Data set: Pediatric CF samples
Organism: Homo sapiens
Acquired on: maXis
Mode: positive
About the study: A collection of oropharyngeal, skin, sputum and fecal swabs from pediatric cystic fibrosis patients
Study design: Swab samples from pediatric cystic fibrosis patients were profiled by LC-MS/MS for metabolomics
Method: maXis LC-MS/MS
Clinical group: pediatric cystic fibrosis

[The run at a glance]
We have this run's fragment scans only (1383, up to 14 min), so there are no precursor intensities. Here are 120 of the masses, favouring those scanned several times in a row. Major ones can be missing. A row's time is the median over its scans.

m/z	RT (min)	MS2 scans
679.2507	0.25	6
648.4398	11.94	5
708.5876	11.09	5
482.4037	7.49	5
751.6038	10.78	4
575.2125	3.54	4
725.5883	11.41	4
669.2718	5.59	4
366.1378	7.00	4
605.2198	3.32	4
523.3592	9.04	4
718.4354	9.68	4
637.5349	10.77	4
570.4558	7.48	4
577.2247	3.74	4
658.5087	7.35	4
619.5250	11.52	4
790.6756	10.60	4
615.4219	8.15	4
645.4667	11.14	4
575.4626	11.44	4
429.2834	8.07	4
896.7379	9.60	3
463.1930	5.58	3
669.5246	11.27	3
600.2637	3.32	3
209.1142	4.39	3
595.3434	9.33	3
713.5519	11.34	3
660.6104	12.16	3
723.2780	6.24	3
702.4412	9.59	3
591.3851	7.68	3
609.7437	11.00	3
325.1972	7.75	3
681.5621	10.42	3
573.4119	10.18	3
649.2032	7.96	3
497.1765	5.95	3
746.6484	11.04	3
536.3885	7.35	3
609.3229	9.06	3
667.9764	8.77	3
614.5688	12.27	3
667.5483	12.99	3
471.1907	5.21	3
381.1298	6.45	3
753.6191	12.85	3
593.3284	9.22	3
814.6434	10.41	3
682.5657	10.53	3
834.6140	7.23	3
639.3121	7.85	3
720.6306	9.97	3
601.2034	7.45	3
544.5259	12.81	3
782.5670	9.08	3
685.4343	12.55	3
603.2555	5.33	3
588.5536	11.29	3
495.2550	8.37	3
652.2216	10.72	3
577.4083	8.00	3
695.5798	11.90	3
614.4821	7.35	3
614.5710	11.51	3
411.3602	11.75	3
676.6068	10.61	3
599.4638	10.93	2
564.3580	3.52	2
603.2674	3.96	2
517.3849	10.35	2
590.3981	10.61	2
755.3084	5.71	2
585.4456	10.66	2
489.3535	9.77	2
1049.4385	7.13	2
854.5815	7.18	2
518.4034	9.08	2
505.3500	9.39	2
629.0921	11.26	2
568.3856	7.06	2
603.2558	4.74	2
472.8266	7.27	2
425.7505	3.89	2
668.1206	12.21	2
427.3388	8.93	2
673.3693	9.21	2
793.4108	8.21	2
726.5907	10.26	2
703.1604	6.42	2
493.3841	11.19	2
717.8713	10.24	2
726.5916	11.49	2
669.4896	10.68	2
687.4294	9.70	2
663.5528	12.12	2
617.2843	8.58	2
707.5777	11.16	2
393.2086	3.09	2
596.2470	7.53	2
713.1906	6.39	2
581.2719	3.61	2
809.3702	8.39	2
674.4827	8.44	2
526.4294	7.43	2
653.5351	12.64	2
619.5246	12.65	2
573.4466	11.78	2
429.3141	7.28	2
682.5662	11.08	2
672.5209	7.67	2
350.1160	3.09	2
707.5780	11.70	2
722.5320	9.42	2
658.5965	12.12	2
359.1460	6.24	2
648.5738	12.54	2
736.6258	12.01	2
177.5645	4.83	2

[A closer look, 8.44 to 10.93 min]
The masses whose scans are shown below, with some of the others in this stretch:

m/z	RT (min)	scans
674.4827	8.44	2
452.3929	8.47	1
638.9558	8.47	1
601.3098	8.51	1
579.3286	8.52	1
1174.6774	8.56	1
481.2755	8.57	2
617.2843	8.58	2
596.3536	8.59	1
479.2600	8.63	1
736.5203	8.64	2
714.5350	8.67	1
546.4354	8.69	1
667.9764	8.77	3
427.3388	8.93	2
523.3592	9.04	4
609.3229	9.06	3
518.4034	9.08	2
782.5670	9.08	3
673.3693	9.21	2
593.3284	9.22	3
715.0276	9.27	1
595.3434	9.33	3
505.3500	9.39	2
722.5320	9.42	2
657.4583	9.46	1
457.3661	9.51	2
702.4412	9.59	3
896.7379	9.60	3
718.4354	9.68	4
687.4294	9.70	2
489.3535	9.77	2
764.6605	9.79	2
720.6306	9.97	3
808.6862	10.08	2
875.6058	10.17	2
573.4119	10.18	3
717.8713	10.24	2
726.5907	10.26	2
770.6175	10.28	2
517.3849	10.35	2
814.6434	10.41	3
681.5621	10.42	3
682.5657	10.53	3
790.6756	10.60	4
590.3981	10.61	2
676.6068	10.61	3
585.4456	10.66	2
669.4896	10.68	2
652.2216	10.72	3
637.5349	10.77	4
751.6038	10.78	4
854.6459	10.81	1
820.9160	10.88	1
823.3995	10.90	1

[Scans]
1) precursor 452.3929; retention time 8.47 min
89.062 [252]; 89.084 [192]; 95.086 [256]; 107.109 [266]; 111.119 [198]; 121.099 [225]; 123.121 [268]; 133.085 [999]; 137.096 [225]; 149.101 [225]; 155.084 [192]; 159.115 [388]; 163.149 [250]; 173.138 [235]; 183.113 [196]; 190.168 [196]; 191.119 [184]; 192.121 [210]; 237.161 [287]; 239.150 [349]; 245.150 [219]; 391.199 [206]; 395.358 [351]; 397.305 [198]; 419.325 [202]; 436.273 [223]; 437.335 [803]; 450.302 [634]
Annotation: Fragments: 163.149 C12H19+, 137.096 C9H13O+, 95.086 C7H11+. Ion formula probably C24H54NO6+. Much of the strong signal is not assigned to this ion.

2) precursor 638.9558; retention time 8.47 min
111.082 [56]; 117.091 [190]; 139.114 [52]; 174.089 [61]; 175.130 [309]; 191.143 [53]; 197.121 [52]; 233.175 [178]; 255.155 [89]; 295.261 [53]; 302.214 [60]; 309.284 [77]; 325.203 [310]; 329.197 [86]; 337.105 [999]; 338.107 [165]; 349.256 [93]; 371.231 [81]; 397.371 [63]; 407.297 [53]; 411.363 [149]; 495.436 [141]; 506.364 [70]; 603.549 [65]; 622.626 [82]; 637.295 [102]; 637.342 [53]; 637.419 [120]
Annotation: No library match. Formula: undetermined. Small ions: 117.091 C6H13O2+.

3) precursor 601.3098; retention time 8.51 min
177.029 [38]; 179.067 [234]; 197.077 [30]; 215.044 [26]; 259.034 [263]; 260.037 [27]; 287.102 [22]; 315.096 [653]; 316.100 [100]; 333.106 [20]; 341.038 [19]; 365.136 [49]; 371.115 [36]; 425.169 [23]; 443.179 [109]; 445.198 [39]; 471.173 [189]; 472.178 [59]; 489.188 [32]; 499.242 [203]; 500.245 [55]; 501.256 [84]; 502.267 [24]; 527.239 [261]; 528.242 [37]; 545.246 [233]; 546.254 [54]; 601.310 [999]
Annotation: Peaks explained: 315.096 C12H21NaO6P+, 259.034 C8H13NaO6P+. C28H51NaO10P+; most likely C28H51O10P as [M+Na]+. No structure assigned. Estimated probability 0.85.

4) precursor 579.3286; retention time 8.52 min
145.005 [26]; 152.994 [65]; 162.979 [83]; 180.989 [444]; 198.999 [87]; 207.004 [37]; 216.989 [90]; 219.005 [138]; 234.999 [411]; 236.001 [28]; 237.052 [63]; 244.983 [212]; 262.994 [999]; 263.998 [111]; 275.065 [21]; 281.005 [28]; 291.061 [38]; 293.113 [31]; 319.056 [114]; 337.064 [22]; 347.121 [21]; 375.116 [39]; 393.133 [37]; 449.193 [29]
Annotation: Appears at about the same time as scan 3, and together they fit one molecule, C28H51O10P, as [M+Na]+ there and [M+H]+ here. The ion is then C28H52O10P+.
Possible structures for C28H51O10P [M+H]+ (probability): CCCCOC(=O)CC(C(=O)OCCCC)P(=O)(OCCCC)C(CC(=O)OCCCC)C(=O)OCCCC (in silico) (0.18); something else (0.82)

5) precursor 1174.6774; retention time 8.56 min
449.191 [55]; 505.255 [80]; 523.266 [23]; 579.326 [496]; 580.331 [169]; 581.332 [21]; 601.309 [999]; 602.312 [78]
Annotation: Comes out with scan 3, and together they fit one molecule, C28H51O10P, as [M+Na]+ there and [2M+NH4]+ here. The ion is then C56H106NO20P2+.

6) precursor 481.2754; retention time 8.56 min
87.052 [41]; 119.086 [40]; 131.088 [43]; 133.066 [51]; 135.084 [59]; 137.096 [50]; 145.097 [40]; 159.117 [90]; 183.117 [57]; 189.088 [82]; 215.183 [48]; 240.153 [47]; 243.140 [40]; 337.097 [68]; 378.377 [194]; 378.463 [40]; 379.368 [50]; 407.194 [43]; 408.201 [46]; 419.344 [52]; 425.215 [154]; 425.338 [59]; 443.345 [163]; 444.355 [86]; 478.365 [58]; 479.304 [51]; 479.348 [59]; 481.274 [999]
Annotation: Composition C24H42NaO8+; not identified further. Another ion of the same compound would help confirm this.

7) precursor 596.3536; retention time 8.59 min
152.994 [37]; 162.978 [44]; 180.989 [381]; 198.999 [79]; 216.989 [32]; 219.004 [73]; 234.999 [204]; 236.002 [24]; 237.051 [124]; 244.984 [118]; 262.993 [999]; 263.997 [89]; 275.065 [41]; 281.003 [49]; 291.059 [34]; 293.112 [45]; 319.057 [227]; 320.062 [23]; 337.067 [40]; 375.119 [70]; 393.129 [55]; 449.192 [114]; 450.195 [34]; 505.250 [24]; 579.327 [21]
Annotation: Comes out with scan 3, and the two masses fit one molecule, C28H51O10P, as [M+Na]+ there and [M+NH4]+ here. That would make the ion C28H55NO10P+.

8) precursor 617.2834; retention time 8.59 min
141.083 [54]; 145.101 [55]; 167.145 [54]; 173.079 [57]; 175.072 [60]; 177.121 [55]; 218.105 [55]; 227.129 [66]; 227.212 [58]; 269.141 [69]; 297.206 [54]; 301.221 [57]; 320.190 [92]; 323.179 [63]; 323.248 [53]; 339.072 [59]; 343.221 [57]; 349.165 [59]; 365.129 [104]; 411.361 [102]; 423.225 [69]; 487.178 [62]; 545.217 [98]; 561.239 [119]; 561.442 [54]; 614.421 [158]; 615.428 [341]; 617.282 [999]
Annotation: Comes out with scan 3, and together they fit one molecule, C28H51O10P, as [M+Na]+ there and [M+K]+ here. The ion is then C28H51KO10P+.

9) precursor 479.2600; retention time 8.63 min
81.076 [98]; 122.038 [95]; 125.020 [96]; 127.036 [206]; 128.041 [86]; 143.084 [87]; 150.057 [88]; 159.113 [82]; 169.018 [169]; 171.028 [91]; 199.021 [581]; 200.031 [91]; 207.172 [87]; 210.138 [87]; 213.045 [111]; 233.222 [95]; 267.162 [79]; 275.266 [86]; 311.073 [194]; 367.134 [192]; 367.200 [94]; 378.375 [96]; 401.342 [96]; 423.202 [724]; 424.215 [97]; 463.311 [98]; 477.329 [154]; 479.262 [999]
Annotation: Peaks explained: 367.134 C16H24NaO8+, 311.073 C12H16NaO8+, 199.021 C6H8NaO6+, 171.028 C7H7O5+, 127.036 C4H8NaO3+, 125.020 C4H6NaO3+. Ion formula probably C24H40NaO8+.

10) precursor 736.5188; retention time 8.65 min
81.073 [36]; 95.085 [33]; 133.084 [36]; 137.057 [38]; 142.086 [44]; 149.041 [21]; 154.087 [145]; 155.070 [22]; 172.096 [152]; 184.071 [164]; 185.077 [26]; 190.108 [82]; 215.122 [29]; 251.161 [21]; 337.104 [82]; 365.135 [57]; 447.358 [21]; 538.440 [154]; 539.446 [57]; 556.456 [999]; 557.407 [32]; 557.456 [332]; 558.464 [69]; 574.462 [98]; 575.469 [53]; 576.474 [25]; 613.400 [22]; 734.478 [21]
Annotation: Assigned ions: 557.456 C36H61O4+, 556.456 C32H62NO6+. C38H74NO12+; most likely C38H73NO12 as [M+H]+. No structure assigned. Estimated probability 0.79.
Possible structures for C38H73NO12 [M+H]+ (probability): CCCCCCCCCCCCCCCCCCCCCCC(O)C(=O)NC(COC1OC(CO)C(O)C(O)C1O)C(O)C(O)CCCC(=O)O (in silico) (0.13); something else (0.87)

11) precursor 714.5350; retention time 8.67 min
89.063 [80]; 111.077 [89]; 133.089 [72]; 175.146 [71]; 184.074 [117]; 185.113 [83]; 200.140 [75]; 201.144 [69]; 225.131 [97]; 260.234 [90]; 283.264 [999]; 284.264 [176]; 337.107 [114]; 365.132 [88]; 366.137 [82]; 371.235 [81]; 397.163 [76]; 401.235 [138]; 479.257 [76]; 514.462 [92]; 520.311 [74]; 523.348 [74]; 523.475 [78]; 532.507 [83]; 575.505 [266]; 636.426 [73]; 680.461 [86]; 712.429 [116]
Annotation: Peaks explained: 532.507 C35H66NO2+, 401.235 C17H37O10+, 371.235 C27H31O+. Ion formula probably C36H76NO12+.

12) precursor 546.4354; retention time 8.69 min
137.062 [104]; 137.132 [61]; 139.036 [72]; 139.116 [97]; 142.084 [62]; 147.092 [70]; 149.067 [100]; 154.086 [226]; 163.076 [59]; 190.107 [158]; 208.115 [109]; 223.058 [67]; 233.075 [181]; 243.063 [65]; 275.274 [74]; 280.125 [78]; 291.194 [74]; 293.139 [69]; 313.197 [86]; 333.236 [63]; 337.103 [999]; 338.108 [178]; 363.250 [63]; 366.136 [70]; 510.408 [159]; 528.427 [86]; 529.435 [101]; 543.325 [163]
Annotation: Peaks explained: 275.274 C20H35+, 190.107 C8H16NO4+, 154.086 C8H12NO2+. Ion formula probably C30H60NO7+. Much of the strong signal is not assigned to this ion.

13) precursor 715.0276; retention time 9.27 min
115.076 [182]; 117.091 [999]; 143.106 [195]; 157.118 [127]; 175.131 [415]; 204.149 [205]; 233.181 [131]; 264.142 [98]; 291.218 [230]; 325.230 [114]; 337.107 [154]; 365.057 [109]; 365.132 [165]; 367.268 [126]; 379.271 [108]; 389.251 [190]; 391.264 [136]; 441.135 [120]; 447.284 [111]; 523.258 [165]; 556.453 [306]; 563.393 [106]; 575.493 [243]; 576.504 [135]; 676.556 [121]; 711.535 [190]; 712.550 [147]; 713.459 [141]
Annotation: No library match. Formula: undetermined. Small ions: 143.106 C8H15O2+, 115.076 C6H11O2+.

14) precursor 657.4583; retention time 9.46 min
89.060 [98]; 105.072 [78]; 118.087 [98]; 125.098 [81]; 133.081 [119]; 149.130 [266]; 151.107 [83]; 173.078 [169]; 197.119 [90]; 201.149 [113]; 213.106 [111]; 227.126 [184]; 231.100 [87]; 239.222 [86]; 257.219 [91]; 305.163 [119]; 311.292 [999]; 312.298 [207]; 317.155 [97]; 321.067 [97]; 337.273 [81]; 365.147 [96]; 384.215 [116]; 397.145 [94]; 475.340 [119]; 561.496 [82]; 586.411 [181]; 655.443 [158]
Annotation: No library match. Formula: undetermined. Small ions: 151.107 C5H15N2O3+, 89.060 C4H9O2+.

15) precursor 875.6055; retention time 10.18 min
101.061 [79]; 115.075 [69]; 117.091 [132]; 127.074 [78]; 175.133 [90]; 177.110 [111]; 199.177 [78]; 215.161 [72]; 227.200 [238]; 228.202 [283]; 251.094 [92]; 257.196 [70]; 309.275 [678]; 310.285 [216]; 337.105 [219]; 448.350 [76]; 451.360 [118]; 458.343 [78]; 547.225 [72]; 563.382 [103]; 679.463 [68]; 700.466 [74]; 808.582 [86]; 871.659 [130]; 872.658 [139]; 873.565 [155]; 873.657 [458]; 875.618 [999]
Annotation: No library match. Formula: undetermined. Small ions: 117.091 C6H13O2+.

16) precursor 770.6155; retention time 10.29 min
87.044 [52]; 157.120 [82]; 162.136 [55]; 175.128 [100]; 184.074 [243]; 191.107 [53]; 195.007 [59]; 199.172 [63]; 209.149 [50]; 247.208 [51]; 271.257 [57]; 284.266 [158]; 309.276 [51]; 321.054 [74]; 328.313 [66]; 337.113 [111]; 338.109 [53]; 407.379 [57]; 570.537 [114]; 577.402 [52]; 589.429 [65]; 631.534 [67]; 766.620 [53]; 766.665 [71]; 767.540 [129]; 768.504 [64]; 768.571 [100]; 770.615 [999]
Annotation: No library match. Formula: undetermined. Small ions: 87.044 C4H7O2+.

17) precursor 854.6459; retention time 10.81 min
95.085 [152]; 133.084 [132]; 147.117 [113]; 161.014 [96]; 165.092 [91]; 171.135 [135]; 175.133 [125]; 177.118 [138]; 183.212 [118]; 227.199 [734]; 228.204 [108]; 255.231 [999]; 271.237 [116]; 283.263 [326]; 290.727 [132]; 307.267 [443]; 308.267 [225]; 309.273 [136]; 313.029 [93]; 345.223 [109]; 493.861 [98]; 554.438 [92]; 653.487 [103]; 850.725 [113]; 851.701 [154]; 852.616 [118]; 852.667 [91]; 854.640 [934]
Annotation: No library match. Formula: undetermined. Small ions: 147.117 C11H15+, 95.085 C7H11+.

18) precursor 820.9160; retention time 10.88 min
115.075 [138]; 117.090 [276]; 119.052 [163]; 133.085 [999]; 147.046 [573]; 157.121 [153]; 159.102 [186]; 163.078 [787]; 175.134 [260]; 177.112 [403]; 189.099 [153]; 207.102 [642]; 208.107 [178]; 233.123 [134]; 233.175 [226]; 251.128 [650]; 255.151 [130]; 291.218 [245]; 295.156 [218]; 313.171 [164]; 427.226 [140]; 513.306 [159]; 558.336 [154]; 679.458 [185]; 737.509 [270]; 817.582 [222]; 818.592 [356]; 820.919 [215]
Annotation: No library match. Formula: undetermined. Small ions: 133.085 C6H13O3+, 115.075 C6H11O2+. Often a marker: 133.085 (polyethylene glycol unit); isomers are possible.

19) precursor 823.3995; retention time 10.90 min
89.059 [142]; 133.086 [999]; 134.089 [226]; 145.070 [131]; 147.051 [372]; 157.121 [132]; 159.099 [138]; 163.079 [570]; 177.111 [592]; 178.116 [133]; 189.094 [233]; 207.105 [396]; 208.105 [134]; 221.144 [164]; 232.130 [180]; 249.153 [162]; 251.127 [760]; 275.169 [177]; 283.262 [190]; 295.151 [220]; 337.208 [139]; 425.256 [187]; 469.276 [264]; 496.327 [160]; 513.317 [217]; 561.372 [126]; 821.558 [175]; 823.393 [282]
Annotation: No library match. Formula: undetermined. Small ions: 133.086 C6H13O3+, 89.059 C4H9O2+. Often a marker: 133.086 (polyethylene glycol unit); isomers are possible.

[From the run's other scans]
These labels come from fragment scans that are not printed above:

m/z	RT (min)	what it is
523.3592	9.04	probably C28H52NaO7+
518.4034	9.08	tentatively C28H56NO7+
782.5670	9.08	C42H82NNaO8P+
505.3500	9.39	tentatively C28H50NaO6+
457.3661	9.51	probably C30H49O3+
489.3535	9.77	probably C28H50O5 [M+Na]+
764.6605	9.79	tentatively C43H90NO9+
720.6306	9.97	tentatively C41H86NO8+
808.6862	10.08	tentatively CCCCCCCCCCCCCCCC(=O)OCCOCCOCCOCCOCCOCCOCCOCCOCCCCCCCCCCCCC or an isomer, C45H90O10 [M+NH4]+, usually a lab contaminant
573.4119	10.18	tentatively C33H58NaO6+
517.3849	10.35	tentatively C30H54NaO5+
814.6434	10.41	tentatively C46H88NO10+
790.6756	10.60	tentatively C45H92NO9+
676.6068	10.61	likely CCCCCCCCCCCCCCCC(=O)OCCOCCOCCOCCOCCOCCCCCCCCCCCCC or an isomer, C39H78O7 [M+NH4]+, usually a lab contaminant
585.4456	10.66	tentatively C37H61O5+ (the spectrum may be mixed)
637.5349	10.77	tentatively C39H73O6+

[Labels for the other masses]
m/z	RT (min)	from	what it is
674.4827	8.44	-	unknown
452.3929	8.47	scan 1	tentatively C24H54NO6+ (the spectrum may be mixed)
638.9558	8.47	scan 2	unknown
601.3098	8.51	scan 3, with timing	probably [M+Na]+ of the molecule that gives 579.3286 (C28H51O10P)
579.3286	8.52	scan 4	probably C28H51O10P [M+H]+
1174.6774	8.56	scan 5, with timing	probably [2M+NH4]+ of the molecule that gives 579.3286 (C28H51O10P)
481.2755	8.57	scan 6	probably C24H42NaO8+
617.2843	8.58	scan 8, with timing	probably [M+K]+ of the molecule that gives 579.3286 (C28H51O10P)
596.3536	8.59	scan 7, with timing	probably [M+NH4]+ of the molecule that gives 579.3286 (C28H51O10P)
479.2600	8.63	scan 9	tentatively C24H40NaO8+
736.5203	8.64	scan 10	probably C38H73NO12 [M+H]+
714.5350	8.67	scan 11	tentatively C36H76NO12+
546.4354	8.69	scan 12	tentatively C30H60NO7+ (the spectrum may be mixed)
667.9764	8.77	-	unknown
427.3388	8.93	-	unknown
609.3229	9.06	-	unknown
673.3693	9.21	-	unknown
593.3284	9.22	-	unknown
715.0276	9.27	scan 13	unknown
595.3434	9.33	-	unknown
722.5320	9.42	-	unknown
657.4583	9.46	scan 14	unknown
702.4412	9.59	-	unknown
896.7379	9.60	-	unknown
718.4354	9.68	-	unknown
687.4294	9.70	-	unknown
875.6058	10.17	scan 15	unknown
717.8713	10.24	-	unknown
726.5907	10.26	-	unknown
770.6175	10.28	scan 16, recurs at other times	unknown (perhaps background, or a peak's tail)
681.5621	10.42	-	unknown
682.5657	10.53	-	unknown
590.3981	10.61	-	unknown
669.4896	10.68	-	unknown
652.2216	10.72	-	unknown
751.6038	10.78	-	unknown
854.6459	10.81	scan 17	unknown
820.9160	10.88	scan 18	unknown
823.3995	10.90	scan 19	unknown

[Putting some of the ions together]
- At 8.52 min, 5 masses probably come from one molecule, C28H51O10P: 579.3286 [M+H]+, 601.3098 [M+Na]+, 596.3536 [M+NH4]+, 617.2843 [M+K]+ and 1174.6774 [2M+NH4]+.